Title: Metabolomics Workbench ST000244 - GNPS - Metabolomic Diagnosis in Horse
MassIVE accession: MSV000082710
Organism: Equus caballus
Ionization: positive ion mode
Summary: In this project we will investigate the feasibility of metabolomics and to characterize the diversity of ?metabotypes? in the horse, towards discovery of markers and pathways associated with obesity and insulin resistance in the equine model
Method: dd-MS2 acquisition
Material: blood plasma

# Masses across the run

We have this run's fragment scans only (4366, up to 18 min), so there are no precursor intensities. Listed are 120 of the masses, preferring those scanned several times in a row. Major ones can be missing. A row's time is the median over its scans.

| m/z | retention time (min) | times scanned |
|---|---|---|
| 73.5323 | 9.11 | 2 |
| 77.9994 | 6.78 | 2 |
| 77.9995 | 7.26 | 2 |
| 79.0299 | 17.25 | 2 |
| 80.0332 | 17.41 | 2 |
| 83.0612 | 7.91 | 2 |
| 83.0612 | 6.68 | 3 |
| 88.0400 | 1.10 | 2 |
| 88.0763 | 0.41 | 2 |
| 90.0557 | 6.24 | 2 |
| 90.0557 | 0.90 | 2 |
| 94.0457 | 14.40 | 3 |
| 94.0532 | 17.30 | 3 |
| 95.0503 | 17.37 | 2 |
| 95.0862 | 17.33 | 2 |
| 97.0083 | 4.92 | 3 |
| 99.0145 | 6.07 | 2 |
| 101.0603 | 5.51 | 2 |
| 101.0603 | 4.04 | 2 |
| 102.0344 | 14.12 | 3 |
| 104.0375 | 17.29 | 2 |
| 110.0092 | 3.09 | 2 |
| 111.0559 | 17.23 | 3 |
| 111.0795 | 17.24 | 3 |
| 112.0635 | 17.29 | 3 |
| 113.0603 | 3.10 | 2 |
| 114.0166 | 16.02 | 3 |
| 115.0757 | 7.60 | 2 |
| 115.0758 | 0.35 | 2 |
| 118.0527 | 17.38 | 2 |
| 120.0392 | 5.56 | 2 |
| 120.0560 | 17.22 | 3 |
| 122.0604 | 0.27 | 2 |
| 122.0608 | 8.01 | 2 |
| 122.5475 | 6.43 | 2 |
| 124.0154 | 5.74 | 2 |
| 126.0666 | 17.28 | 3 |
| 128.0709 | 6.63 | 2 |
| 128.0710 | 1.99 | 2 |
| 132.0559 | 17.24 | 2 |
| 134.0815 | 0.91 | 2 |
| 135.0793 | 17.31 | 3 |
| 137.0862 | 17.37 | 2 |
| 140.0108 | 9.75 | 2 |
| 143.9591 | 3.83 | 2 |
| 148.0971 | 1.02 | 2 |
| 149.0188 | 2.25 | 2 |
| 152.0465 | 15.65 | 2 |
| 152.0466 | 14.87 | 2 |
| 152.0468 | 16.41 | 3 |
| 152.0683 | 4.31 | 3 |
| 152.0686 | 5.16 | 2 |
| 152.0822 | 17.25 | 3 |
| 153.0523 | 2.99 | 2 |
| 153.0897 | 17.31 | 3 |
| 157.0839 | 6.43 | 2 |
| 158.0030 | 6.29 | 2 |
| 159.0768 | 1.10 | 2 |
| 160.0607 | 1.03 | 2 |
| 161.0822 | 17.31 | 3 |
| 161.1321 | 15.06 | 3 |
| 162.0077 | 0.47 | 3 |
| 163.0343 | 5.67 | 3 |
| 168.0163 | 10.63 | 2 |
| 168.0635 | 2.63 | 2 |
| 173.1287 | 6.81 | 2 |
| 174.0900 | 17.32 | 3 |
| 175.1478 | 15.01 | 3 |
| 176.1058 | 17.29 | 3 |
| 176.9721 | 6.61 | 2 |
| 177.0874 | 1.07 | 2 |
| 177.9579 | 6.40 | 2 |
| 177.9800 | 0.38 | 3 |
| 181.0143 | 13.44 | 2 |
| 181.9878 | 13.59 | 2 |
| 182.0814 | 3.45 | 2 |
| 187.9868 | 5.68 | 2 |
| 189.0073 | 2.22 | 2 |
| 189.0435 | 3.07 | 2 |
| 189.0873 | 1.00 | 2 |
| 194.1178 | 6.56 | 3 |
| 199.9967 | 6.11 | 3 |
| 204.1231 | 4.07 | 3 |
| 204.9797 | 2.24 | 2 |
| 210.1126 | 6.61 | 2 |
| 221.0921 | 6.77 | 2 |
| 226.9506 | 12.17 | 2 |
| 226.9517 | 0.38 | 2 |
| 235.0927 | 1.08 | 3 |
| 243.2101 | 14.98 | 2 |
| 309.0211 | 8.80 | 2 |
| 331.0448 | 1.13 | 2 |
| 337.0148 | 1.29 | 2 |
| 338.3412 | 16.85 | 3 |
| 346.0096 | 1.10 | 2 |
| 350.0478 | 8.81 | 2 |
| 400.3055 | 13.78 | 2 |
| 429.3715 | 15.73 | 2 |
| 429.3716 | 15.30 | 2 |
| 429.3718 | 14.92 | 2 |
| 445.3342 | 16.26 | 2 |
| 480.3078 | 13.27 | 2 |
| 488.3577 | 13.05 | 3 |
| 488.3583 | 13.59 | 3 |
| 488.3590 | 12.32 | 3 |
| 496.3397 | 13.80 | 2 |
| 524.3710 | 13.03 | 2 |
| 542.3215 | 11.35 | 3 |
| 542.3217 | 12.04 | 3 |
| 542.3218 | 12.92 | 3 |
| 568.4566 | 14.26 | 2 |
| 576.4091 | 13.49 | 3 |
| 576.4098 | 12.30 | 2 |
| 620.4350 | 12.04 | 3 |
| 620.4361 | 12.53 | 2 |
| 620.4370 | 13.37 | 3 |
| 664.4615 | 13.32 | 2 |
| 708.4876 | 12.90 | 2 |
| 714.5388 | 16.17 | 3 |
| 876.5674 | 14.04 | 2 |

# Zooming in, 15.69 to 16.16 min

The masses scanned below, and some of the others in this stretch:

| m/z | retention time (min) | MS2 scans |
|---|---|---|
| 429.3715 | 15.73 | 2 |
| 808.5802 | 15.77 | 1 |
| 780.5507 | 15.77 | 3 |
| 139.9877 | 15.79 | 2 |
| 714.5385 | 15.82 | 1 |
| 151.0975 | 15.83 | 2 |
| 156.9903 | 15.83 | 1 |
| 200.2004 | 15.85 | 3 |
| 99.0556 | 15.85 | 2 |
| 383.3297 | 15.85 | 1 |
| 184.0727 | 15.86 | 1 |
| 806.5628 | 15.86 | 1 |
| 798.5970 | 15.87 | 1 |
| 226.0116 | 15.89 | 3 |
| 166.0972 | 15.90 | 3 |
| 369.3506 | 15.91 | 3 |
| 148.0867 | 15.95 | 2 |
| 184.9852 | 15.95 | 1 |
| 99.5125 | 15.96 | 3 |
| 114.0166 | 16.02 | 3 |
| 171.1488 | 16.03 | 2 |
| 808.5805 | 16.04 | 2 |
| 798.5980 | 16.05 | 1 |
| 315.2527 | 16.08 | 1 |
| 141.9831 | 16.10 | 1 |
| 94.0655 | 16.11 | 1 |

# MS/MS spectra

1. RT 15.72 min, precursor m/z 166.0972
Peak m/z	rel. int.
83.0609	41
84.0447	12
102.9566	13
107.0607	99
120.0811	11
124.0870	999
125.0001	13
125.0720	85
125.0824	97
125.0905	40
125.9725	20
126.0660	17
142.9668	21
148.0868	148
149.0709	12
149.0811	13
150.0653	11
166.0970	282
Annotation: Ion C8H12N3O+, likely [M+H]+ of C8H11N3O; structure open.
Peak formulas, by exact mass:
- m/z 83.0609 C4H7N2+ loss of C4H5NO
- m/z 107.0607 C6H7N2+ loss of C2H5NO
- m/z 124.0870 C6H10N3+ loss of C2H2O
- m/z 125.0720 C6H9N2O+ loss of C2H3N
- m/z 148.0868 C8H10N3+ loss of H2O
- m/z 166.0970 C8H12N3O+ (precursor)
Structure candidates for C8H11N3O [M+H]+, most likely first:
- N-(2,5-dimethylpyrimidin-4-yl)acetamide, CC(=O)Nc1nc(C)ncc1C (in silico): 0.09
- CC(=O)Nc1cnc(C)nc1C (in silico): 0.04
- CC(=O)Nc1nc(C)cnc1C (in silico): 0.04
- other: 0.83

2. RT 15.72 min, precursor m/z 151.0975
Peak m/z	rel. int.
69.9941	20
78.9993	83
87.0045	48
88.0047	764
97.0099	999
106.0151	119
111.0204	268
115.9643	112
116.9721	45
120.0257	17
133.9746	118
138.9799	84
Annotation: Composition C6H15O4+; not identified further. Some main peaks are unassigned, so the spectrum may be mixed.

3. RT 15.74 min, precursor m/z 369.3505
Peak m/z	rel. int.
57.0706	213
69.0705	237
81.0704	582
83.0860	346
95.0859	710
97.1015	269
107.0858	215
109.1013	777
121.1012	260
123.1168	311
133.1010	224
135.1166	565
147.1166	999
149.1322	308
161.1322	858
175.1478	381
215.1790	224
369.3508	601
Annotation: Composition C27H45+; not identified further.
Peak formulas, by exact mass:
- m/z 57.0706 C4H9+
- m/z 69.0705 C5H9+
- m/z 81.0704 C6H9+
- m/z 83.0860 C6H11+
- m/z 95.0859 C7H11+
- m/z 97.1015 C7H13+
- m/z 107.0858 C8H11+
- m/z 109.1013 C8H13+
- m/z 121.1012 C9H13+
- m/z 123.1168 C9H15+
- m/z 133.1010 C10H13+
- m/z 135.1166 C10H15+
- m/z 147.1166 C11H15+
- m/z 149.1322 C11H17+
- m/z 161.1322 C12H17+
- m/z 175.1478 C13H19+
- m/z 215.1790 C16H23+
- m/z 369.3508 C27H45+ (precursor)

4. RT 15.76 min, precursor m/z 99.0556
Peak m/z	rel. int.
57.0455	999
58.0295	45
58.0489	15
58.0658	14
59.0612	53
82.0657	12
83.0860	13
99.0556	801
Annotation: Ion C4H7N2O+, likely [M+H]+ of C4H6N2O; structure open.
Peak formulas, by exact mass:
- m/z 57.0455 C2H5N2+ loss of C2H2O
- m/z 58.0295 C2H4NO+ loss of C2H3N
- m/z 99.0556 C4H7N2O+ (precursor)
Structure candidates for C4H6N2O [M+H]+, most likely first:
- 3,5-dimethyl-1,2,4-oxadiazole, Cc1noc(C)n1: 0.15
- other: 0.85

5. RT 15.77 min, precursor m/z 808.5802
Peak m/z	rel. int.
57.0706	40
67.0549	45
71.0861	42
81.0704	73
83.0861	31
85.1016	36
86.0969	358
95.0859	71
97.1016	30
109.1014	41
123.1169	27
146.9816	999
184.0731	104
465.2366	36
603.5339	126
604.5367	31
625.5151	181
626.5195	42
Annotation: Ion C44H84NNaO8P+, likely [M+Na]+ of C44H84NO8P; structure open.
Peak formulas, by exact mass:
- m/z 57.0706 C4H9+
- m/z 67.0549 C5H7+
- m/z 71.0861 C5H11+
- m/z 81.0704 C6H9+
- m/z 86.0969 C5H12N+
- m/z 95.0859 C7H11+
- m/z 109.1014 C8H13+
- m/z 146.9816 C2H5NaO4P+

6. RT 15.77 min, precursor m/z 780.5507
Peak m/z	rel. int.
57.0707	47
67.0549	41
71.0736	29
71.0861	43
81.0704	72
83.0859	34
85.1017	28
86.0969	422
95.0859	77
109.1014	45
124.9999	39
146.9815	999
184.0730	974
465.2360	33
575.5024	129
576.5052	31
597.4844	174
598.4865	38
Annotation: Best ion formula, uncertain: C44H79NO8P+.
Peak formulas, by exact mass:
- m/z 57.0707 C4H9+
- m/z 67.0549 C5H7+
- m/z 71.0861 C5H11+
- m/z 81.0704 C6H9+
- m/z 86.0969 C5H12N+
- m/z 95.0859 C7H11+
- m/z 109.1014 C8H13+
- m/z 184.0730 C5H15NO4P+
- m/z 575.5024 C37H67O4+

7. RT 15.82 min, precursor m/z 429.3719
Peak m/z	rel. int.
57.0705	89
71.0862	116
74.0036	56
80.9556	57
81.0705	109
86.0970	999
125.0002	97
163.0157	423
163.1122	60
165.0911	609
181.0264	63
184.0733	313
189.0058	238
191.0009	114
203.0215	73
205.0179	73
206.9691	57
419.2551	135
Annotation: Low-mass fragments fit 86.0970 C5H12N+, 81.0705 C6H9+, 71.0862 C5H11+, 57.0705 C4H9+.

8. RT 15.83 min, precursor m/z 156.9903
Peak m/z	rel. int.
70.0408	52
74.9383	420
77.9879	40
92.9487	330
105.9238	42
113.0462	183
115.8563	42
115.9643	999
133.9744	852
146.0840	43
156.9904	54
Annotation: Reads as inorganic or metal-containing ion.

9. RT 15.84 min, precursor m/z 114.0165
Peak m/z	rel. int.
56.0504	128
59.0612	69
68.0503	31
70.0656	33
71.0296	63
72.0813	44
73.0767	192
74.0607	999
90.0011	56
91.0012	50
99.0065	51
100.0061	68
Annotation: No confident match or formula.

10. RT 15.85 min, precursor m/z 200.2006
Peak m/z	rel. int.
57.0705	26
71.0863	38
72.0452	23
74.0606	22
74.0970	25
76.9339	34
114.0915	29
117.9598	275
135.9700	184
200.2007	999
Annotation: Ion C12H26NO+, likely [M+H]+ of C12H25NO; structure open.

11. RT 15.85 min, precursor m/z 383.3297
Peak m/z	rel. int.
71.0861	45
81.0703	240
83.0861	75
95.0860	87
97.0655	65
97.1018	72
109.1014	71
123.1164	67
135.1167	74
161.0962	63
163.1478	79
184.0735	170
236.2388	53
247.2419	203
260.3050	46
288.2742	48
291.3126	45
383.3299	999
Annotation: Low-mass fragments fit 135.1167 C10H15+, 109.1014 C8H13+, 97.1018 C7H13+, 97.0655 C6H9O+, 95.0860 C7H11+, 83.0861 C6H11+, 81.0703 C6H9+, 71.0861 C5H11+.

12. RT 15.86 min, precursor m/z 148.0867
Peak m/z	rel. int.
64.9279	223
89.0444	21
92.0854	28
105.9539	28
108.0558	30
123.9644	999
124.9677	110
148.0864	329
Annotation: Composition C8H10N3+; not identified further. This ion alone may not settle the call. Some main peaks are unassigned, so the spectrum may be mixed.

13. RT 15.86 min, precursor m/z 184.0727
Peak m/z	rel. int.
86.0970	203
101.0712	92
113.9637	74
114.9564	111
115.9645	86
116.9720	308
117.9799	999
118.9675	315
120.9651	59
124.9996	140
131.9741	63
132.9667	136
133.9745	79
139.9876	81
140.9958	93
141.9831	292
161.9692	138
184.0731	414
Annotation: Best ion formula, uncertain: C5H15NO4P+. Some main peaks are unassigned, so the spectrum may be mixed.

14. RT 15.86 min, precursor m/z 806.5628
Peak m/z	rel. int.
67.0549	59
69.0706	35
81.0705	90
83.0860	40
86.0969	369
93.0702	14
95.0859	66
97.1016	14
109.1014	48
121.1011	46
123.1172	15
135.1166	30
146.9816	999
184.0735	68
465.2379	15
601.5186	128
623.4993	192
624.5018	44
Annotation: Ion C44H82NNaO8P+, likely [M+Na]+ of C44H82NO8P; structure open. Class: Glycerophospholipids.
Peak formulas, by exact mass:
- m/z 67.0549 C5H7+
- m/z 81.0705 C6H9+
- m/z 83.0860 C6H11+
- m/z 86.0969 C5H12N+
- m/z 95.0859 C7H11+
- m/z 109.1014 C8H13+
- m/z 121.1011 C9H13+
- m/z 146.9816 C2H5NaO4P+

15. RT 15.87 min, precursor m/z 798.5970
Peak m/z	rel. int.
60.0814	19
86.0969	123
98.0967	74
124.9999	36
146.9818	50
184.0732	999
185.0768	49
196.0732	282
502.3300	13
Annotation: Best ion formula, uncertain: C45H85NO8P+.
Peak formulas, by exact mass:
- m/z 86.0969 C5H12N+
- m/z 98.0967 C6H12N+
- m/z 184.0732 C5H15NO4P+
- m/z 196.0732 C6H15NO4P+

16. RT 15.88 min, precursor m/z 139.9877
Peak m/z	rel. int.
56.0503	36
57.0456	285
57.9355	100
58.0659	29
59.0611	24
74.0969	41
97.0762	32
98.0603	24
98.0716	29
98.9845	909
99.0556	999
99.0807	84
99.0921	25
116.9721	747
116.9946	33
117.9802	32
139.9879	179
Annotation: Unassigned.

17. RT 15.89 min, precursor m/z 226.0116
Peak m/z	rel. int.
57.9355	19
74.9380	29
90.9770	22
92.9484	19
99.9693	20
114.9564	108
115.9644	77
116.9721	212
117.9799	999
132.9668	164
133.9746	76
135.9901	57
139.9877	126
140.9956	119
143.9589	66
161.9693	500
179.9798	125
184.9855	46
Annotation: Reads as inorganic or metal-containing ion.

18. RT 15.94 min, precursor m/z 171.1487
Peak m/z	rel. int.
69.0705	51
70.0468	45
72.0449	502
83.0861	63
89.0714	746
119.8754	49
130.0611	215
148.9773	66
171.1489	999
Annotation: Ion C9H19N2O+, likely [M+H]+ of C9H18N2O; structure open.
Peak formulas, by exact mass:
- m/z 69.0705 C5H9+
- m/z 72.0449 C3H6NO+ loss of C6H13N
- m/z 83.0861 C6H11+ loss of C3H8N2O
- m/z 89.0714 C3H9N2O+ loss of C6H10
- m/z 171.1489 C9H19N2O+ (precursor)
Structure candidates for C9H18N2O [M+H]+, most likely first:
- 3-Cyclohexyl-1,1-dimethylurea, CN(C)C(=O)NC1CCCCC1: 0.27
- other: 0.73

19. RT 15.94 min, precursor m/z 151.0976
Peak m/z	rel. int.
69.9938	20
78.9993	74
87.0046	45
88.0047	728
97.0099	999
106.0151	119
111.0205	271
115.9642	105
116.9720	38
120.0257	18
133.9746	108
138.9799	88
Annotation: Best ion formula, uncertain: C6H15O4+. This scan alone may not settle the call. Some main peaks are unassigned, so the spectrum may be mixed.

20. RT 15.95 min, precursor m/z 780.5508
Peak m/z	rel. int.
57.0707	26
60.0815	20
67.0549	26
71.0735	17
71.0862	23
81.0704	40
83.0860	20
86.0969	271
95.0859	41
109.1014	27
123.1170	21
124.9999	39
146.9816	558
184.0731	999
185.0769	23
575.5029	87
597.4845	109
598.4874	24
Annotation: Tentatively the lipid PC 36:5 (C44H78NO8P, [M+H]+).
Peak formulas, by exact mass:
- m/z 86.0969 C5H12N+
- m/z 95.0859 C7H11+
- m/z 184.0731 C5H15NO4P+
- m/z 575.5029 C37H67O4+

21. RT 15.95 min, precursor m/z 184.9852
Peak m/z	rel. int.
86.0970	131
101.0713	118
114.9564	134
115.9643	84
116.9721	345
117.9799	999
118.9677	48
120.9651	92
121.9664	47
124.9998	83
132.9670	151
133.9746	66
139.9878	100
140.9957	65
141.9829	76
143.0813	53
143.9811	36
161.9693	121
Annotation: Reads as inorganic or metal-containing ion.

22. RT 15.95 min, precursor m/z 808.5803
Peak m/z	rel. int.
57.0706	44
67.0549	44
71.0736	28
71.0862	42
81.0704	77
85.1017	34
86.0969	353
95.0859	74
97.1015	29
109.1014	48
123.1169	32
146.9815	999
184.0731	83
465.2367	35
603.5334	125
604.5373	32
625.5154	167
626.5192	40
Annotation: Ion C44H84NNaO8P+, likely [M+Na]+ of C44H84NO8P; structure open.
Peak formulas, by exact mass:
- m/z 57.0706 C4H9+
- m/z 67.0549 C5H7+
- m/z 71.0862 C5H11+
- m/z 81.0704 C6H9+
- m/z 86.0969 C5H12N+
- m/z 95.0859 C7H11+
- m/z 109.1014 C8H13+
- m/z 146.9815 C2H5NaO4P+

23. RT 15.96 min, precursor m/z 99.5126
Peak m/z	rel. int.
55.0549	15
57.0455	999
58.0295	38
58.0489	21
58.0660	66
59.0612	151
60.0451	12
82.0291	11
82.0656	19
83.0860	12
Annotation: Unassigned.

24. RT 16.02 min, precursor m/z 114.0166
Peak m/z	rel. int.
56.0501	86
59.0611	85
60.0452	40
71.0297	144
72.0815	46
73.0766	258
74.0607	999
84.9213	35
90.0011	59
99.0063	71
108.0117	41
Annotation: No annotation.

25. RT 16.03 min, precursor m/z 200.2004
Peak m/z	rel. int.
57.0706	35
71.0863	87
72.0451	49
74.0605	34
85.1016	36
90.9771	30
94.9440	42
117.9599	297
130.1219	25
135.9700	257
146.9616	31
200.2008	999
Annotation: Ion C12H26NO+, likely [M+H]+ of C12H25NO; structure open.

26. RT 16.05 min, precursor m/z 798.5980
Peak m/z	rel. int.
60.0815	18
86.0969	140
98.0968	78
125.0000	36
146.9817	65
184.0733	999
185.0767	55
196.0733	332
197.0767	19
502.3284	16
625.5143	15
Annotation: Ion C45H85NO8P+, likely [M+H]+ of C45H84NO8P; structure open.
Peak formulas, by exact mass:
- m/z 86.0969 C5H12N+
- m/z 98.0968 C6H12N+
- m/z 184.0733 C5H15NO4P+
- m/z 196.0733 C6H15NO4P+

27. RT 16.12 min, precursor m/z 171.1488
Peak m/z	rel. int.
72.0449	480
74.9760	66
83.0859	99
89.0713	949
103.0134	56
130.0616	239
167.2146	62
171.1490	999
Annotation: Ion C9H19N2O+, likely [M+H]+ of C9H18N2O; structure open.
Peak formulas, by exact mass:
- m/z 72.0449 C3H6NO+ loss of C6H13N
- m/z 83.0859 C6H11+ loss of C3H8N2O
- m/z 89.0713 C3H9N2O+ loss of C6H10
- m/z 171.1490 C9H19N2O+ (precursor)
Structure candidates for C9H18N2O [M+H]+, most likely first:
- 3-Cyclohexyl-1,1-dimethylurea, CN(C)C(=O)NC1CCCCC1: 0.27
- other: 0.73

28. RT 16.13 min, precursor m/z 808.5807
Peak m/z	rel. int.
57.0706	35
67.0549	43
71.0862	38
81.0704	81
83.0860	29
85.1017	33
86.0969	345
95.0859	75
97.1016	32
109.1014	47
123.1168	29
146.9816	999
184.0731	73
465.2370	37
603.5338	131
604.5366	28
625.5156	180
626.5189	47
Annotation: Ion C44H84NNaO8P+, likely [M+Na]+ of C44H84NO8P; structure open.
Peak formulas, by exact mass:
- m/z 67.0549 C5H7+
- m/z 81.0704 C6H9+
- m/z 86.0969 C5H12N+
- m/z 95.0859 C7H11+
- m/z 109.1014 C8H13+
- m/z 146.9816 C2H5NaO4P+

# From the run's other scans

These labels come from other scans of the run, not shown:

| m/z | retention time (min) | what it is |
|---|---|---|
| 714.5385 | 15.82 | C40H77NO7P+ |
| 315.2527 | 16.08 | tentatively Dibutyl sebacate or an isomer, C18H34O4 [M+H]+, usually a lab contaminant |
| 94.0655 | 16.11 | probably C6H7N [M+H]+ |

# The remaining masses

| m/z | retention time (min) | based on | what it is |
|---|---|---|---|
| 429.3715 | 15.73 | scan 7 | unknown |
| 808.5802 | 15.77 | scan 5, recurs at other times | probably C44H84NO8P [M+Na]+ (perhaps background, or a peak's tail) |
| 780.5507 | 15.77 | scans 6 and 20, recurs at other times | tentatively PC 36:5, C44H78NO8P [M+H]+ (perhaps background, or a peak's tail) |
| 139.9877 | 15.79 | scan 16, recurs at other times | unknown (perhaps background, or a peak's tail) |
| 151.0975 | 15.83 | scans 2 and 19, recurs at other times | probably C6H15O4+ (the spectrum may be mixed) (perhaps background, or a peak's tail) |
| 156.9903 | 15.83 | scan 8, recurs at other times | probably an inorganic or metal-containing ion (perhaps background, or a peak's tail) |
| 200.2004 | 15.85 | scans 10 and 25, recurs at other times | probably C12H25NO [M+H]+ (perhaps background, or a peak's tail) |
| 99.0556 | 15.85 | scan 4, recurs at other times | probably C4H6N2O [M+H]+ (perhaps background, or a peak's tail) |
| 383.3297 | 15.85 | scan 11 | unknown |
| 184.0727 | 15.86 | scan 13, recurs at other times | tentatively C5H15NO4P+ (the spectrum may be mixed) (perhaps background, or a peak's tail) |
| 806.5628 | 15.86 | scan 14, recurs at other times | probably C44H82NO8P [M+Na]+ (perhaps background, or a peak's tail) |
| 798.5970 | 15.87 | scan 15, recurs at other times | tentatively C45H85NO8P+ (perhaps background, or a peak's tail) |
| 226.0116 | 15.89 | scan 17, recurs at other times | probably an inorganic or metal-containing ion (perhaps background, or a peak's tail) |
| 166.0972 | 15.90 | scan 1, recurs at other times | probably C8H11N3O [M+H]+ (perhaps background, or a peak's tail) |
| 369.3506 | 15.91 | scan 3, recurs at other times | C27H45+ (perhaps background, or a peak's tail) |
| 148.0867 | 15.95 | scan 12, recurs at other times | probably C8H10N3+ (the spectrum may be mixed) (perhaps background, or a peak's tail) |
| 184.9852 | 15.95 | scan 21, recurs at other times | probably an inorganic or metal-containing ion (perhaps background, or a peak's tail) |
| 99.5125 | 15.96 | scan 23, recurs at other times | unknown (perhaps background, or a peak's tail) |
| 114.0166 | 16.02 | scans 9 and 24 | unknown |
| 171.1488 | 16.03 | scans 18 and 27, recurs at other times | probably C9H18N2O [M+H]+ (perhaps background, or a peak's tail) |
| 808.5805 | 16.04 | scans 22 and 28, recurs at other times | probably C44H84NO8P [M+Na]+ (perhaps background, or a peak's tail) |
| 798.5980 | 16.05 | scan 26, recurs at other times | probably C45H84NO8P [M+H]+ (perhaps background, or a peak's tail) |
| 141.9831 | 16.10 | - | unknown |